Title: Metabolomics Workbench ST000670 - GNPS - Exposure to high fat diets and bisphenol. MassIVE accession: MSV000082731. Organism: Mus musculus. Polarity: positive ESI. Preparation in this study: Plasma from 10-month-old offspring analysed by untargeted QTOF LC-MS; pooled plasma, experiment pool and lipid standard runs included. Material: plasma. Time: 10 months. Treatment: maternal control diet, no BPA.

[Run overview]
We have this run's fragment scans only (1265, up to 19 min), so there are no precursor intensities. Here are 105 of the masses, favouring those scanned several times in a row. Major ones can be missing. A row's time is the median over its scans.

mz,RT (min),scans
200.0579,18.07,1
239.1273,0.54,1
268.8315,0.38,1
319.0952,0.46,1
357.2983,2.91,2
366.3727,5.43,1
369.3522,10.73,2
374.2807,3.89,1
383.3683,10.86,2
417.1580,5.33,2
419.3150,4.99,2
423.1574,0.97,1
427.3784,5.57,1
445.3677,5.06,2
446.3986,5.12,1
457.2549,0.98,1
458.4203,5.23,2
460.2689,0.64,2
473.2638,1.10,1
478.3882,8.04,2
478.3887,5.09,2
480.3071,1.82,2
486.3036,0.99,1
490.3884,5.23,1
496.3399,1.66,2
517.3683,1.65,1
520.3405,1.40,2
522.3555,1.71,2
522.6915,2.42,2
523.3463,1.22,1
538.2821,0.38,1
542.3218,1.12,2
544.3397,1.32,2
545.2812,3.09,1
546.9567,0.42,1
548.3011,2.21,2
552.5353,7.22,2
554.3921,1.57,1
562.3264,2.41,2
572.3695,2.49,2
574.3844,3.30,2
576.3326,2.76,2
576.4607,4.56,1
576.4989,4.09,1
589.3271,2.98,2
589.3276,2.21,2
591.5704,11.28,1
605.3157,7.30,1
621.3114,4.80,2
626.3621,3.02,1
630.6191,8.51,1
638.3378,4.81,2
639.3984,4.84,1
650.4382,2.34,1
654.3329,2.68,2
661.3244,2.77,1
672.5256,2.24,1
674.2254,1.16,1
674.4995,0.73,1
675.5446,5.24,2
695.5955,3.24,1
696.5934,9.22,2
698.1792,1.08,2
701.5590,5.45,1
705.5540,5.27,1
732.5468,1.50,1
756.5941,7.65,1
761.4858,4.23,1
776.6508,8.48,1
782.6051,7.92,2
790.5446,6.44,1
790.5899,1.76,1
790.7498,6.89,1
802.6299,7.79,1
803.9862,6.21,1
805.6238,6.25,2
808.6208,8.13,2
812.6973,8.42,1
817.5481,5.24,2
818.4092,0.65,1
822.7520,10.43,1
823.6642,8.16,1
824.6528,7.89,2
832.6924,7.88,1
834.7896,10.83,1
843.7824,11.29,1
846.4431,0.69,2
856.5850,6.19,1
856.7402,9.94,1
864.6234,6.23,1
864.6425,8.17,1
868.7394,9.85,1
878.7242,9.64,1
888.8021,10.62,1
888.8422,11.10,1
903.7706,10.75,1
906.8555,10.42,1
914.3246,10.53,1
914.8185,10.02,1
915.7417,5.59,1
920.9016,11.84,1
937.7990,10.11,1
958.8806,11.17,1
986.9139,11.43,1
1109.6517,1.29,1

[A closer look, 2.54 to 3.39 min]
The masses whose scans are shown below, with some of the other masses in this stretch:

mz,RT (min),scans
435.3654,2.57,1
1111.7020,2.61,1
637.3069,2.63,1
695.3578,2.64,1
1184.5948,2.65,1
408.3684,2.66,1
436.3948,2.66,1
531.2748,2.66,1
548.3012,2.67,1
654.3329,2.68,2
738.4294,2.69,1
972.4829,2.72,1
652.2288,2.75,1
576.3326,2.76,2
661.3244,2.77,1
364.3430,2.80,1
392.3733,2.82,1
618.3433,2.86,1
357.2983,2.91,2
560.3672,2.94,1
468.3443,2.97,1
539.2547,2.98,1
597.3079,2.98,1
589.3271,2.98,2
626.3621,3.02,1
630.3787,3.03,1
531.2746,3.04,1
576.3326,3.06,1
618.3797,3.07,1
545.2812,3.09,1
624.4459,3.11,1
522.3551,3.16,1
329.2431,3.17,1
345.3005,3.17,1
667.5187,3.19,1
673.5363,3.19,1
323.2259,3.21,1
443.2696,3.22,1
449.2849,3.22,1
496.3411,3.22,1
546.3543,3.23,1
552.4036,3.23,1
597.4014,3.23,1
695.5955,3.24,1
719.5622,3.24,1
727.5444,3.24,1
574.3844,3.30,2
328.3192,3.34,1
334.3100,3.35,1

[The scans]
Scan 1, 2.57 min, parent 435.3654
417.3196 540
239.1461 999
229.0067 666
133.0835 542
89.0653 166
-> Ion formula probably C24H51O6+. A better scan would help confirm this.

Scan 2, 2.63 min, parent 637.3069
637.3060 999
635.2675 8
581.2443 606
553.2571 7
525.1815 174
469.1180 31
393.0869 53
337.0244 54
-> Ion formula probably C33H51O8P2+. Another ion of the same compound would help confirm this.
Peak formulas, by exact mass: 393.0869 = C15H23O8P2+; 469.1180 = C21H27O8P2+; 525.1815 = C25H35O8P2+; 581.2443 = C29H43O8P2+ loss of C4H8; 637.3060 = precursor

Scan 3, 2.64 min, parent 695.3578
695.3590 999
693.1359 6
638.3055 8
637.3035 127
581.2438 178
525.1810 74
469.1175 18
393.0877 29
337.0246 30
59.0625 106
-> Ion formula probably C35H57N2O8P2+. Another ion of the same compound would help confirm this.
Peak formulas, by exact mass: 393.0877 = C15H23O8P2+; 469.1175 = C21H27O8P2+; 525.1810 = C25H35O8P2+; 581.2438 = C29H43O8P2+; 637.3035 = C33H51O8P2+ loss of C2H6N2; 695.3590 = precursor

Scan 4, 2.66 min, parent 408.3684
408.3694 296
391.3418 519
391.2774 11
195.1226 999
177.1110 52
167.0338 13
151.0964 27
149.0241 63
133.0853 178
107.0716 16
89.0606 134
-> Tentatively 2-[2-[2-(2-tetradecoxyethoxy)ethoxy]ethoxy]ethanol, CCCCCCCCCCCCCCOCCOCCOCCOCCO or a related isomer (C22H46O5, [M+NH4]+).
Peak formulas, by exact mass: 195.1226 = C8H19O5+; 391.3418 = C22H47O5+ loss of NH3; 408.3694 = precursor

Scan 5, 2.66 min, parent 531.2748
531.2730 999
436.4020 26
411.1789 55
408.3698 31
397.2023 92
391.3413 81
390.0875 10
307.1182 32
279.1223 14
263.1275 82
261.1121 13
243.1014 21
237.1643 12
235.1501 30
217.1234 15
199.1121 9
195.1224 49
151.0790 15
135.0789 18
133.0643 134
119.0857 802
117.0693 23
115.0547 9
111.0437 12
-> Ion formula probably C33H39O6+. Another ion of the same compound would help confirm this.
Peak formulas, by exact mass: 119.0857 = C9H11+; 133.0643 = C9H9O+; 195.1224 = C8H19O5+; 263.1275 = C15H19O4+; 397.2023 = C24H29O5+; 411.1789 = C24H27O6+; 531.2730 = precursor

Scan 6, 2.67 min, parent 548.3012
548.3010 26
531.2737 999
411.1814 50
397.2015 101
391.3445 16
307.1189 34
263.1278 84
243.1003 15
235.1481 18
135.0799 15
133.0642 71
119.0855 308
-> Ion C33H42NO6+, likely [M+NH4]+ of C33H38O6; structure open.
Peak formulas, by exact mass: 119.0855 = C9H11+; 133.0642 = C9H9O+; 263.1278 = C15H19O4+; 397.2015 = C24H29O5+; 411.1814 = C24H27O6+; 531.2737 = C33H39O6+ loss of NH3; 548.3010 = precursor

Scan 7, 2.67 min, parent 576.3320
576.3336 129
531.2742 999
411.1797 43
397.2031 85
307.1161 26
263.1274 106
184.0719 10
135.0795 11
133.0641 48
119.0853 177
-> Candidate ion formulas, none certain: C35H46NO6+ 0.30. Mass differences fit C2H7N to 531.2742. By mass alone: 119.0853 C9H11+.

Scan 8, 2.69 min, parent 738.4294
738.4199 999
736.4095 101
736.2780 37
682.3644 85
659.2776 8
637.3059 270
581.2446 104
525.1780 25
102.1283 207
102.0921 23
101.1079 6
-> Mass differences fit C4H8 to 682.3644. By mass alone: 102.1283 C6H16N+, 102.0921 C5H12NO+.

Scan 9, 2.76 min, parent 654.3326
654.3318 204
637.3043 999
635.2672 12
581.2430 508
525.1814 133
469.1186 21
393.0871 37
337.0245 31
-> Tentatively CC(C)(C)c1ccc(OP2(=O)OCC3(CO2)COP(=O)(Oc2ccc(C(C)(C)C)cc2C(C)(C)C)OC3)c(C(C)(C)C)c1 (C33H50O8P2, [M+NH4]+).
Chance of each structure for C33H50O8P2 [M+NH4]+: CC(C)(C)c1ccc(OP2(=O)OCC3(CO2)COP(=O)(Oc2ccc(C(C)(C)C)cc2C(C)(C)C)OC3)c(C(C)(C)C)c1: 0.63; not listed: 0.37
Peak formulas, by exact mass: 525.1814 = C25H35O8P2+; 581.2430 = C29H43O8P2+ loss of C4H11N; 637.3043 = C33H51O8P2+ loss of NH3; 654.3318 = precursor

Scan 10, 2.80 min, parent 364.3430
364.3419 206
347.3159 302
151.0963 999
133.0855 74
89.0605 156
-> [M+NH4]+ of C20H42O4; probably 2-[2-(2-tetradecoxyethoxy)ethoxy]ethanol, CCCCCCCCCCCCCCOCCOCCOCCO or a near isomer.
Peak formulas, by exact mass: 151.0963 = C6H15O4+; 347.3159 = C20H43O4+ loss of NH3; 364.3419 = precursor

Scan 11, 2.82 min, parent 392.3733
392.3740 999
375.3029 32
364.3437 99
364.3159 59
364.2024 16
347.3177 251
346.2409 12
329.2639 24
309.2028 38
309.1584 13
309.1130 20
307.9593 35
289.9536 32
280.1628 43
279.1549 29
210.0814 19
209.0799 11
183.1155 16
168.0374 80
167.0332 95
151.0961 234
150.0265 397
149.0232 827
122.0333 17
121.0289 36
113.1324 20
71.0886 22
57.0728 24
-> Ion formula probably C22H50NO4+. This spectrum alone may not be enough to confirm it.

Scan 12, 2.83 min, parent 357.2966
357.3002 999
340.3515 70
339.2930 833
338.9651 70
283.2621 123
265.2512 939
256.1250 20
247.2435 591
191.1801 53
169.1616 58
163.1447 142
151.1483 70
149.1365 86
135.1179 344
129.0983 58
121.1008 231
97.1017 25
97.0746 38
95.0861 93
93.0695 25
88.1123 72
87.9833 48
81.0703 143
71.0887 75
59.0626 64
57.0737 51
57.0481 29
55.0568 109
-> By mass alone: 151.1483 C11H19+, 135.1179 C10H15+, 121.1008 C9H13+, 95.0861 C7H11+, 88.1123 C5H14N+, 81.0703 C6H9+.

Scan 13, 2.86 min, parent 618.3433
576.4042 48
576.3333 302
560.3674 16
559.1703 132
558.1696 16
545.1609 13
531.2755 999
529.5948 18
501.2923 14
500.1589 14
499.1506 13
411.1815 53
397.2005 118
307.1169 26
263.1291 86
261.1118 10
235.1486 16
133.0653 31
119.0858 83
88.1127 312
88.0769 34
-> Candidate ion formulas, none certain: C37H48NO7+ 0.16. Mass differences fit C2H2O to 576.3333. By mass alone: 119.0858 C9H11+, 88.1127 C5H14N+.

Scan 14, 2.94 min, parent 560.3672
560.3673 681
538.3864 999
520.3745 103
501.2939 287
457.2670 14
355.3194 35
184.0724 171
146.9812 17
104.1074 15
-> Ion formula C27H56NNaO7P+; adduct and structure open.

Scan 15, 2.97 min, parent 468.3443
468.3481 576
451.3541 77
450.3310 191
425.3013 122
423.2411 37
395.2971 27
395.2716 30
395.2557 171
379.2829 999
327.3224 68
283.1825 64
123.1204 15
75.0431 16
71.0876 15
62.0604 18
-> A weak lead: LPE O-18:0, C23H50NO6P, [M+H]+. A better scan would help confirm this.
Peak formulas, by exact mass: 395.2557 = C19H40O6P+ loss of C4H11N; 425.3013 = C21H46O6P+ loss of C2H5N; 468.3481 = precursor

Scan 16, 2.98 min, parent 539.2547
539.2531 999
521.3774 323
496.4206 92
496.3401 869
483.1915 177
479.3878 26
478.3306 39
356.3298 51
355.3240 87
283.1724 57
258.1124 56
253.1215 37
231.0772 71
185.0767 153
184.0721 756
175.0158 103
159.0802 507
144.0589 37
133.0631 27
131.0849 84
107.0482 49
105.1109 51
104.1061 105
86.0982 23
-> Mass differences fit C4H8 to 483.1915. By mass alone: 131.0849 C10H11+.

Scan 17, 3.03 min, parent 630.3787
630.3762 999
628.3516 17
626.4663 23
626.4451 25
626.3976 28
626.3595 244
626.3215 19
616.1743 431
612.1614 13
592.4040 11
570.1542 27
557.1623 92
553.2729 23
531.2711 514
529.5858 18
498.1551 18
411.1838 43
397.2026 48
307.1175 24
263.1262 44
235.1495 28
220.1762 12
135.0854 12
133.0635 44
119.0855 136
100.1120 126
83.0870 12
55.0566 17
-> By mass alone: 119.0855 C9H11+, 100.1120 C6H14N+.

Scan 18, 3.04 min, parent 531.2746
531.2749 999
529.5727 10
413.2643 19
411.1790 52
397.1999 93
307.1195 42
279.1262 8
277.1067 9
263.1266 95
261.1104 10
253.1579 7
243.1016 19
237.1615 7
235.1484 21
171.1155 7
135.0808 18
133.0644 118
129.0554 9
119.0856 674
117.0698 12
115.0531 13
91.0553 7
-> Ion formula probably C33H39O6+. Another ion of the same compound would help confirm this.
Peak formulas, by exact mass: 119.0856 = C9H11+; 133.0644 = C9H9O+; 263.1266 = C15H19O4+; 307.1195 = C16H19O6+; 397.1999 = C24H29O5+; 411.1790 = C24H27O6+; 531.2749 = precursor

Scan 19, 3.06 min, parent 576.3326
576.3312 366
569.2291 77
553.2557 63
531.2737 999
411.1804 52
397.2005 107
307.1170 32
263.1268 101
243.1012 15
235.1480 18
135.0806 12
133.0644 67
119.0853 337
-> Candidate ion formulas, none certain: C35H46NO6+ 0.23. Mass differences fit C2H7N to 531.2737. By mass alone: 119.0853 C9H11+.

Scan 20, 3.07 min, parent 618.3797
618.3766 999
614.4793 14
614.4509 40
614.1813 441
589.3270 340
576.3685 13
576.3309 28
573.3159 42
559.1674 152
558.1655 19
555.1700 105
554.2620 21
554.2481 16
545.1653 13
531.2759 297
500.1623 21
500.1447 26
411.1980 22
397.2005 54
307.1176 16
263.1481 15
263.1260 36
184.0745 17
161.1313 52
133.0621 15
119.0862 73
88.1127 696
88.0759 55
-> By mass alone: 119.0862 C9H11+, 88.1127 C5H14N+, 88.0759 C4H10NO+.

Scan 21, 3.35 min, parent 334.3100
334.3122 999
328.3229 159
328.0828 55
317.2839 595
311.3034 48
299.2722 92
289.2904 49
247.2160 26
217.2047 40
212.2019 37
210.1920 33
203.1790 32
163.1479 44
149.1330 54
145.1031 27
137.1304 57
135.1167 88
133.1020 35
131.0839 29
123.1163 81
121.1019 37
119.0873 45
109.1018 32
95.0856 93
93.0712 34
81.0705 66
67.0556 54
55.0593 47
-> Ion formula C22H40NO+; adduct and structure open.
Peak formulas, by exact mass: 81.0705 = C6H9+; 95.0856 = C7H11+; 109.1018 = C8H13+; 121.1019 = C9H13+; 123.1163 = C9H15+; 133.1020 = C10H13+; 135.1167 = C10H15+; 149.1330 = C11H17+; 163.1479 = C12H19+; 203.1790 = C15H23+; 212.2019 = C13H26NO+; 289.2904 = C21H37+ loss of CH3NO; 299.2722 = C22H35+ loss of H2O + NH3; 317.2839 = C22H37O+ loss of NH3; 334.3122 = precursor

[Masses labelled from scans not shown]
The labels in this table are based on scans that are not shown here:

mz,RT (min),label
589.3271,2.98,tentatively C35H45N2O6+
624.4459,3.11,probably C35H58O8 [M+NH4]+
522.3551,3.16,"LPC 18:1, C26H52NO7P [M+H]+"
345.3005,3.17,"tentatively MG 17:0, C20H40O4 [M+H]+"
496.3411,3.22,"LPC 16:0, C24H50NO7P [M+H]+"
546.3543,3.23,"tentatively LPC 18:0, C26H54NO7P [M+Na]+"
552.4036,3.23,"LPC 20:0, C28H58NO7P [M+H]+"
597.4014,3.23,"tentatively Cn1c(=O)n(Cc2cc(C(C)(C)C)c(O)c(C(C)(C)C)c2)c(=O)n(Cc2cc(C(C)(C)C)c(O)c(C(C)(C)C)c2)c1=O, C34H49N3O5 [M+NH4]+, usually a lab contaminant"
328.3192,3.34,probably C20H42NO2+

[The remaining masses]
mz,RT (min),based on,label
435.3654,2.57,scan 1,tentatively C24H51O6+
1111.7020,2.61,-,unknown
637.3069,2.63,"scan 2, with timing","probably [M+H]+ of the molecule that gives 654.3329 (C33H50O8P2), usually a lab contaminant"
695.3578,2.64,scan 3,tentatively C35H57N2O8P2+
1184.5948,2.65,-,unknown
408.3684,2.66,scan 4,"tentatively 2-[2-[2-(2-tetradecoxyethoxy)ethoxy]ethoxy]ethanol or an isomer, C22H46O5 [M+NH4]+, usually a lab contaminant"
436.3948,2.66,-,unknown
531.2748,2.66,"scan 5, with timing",probably [M+H]+ of the molecule that gives 548.3012 (C33H38O6)
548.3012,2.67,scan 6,probably C33H38O6 [M+NH4]+
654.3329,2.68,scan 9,"tentatively CC(C)(C)c1ccc(OP2(=O)OCC3(CO2)COP(=O)(Oc2ccc(C(C)(C)C)cc2C(C)(C)C)OC3)c(C(C)(C)C)c1, C33H50O8P2 [M+NH4]+, usually a lab contaminant"
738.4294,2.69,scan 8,unknown
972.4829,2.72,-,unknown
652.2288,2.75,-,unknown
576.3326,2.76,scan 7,unknown
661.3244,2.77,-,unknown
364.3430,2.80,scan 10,"likely 2-[2-(2-tetradecoxyethoxy)ethoxy]ethanol or an isomer, C20H42O4 [M+NH4]+, usually a lab contaminant"
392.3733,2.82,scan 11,tentatively C22H50NO4+
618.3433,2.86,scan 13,unknown
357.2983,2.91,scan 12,unknown
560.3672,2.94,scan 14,probably C27H56NNaO7P+
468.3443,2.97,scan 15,"tentatively LPE O-18:0, C23H50NO6P [M+H]+"
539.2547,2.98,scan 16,unknown
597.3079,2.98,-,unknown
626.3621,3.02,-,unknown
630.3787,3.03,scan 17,unknown
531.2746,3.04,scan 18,tentatively C33H39O6+
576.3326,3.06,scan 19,unknown
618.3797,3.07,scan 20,unknown
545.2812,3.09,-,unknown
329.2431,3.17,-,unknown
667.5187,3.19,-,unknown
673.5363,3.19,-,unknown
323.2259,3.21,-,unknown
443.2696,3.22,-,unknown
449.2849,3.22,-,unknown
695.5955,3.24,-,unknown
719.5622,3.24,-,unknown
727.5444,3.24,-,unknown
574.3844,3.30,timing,probably [M+Na]+ of the molecule that gives 552.4036 (LPC 20:0)
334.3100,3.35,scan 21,C22H40NO+

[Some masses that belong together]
- At 2.67 min, 2 masses probably come from one molecule, C33H38O6: 548.3012 [M+NH4]+ and 531.2748 [M+H]+.
- At 2.68 min, 2 masses probably come from one molecule, tentatively CC(C)(C)c1ccc(OP2(=O)OCC3(CO2)COP(=O)(Oc2ccc(C(C)(C)C)cc2C(C)(C)C)OC3)c(C(C)(C)C)c1 (C33H50O8P2), usually a lab contaminant: 654.3329 [M+NH4]+ and 637.3069 [M+H]+.
- At 3.23 min, 2 masses probably come from one molecule, LPC 20:0 (C28H58NO7P): 552.4036 [M+H]+ and 574.3844 [M+Na]+.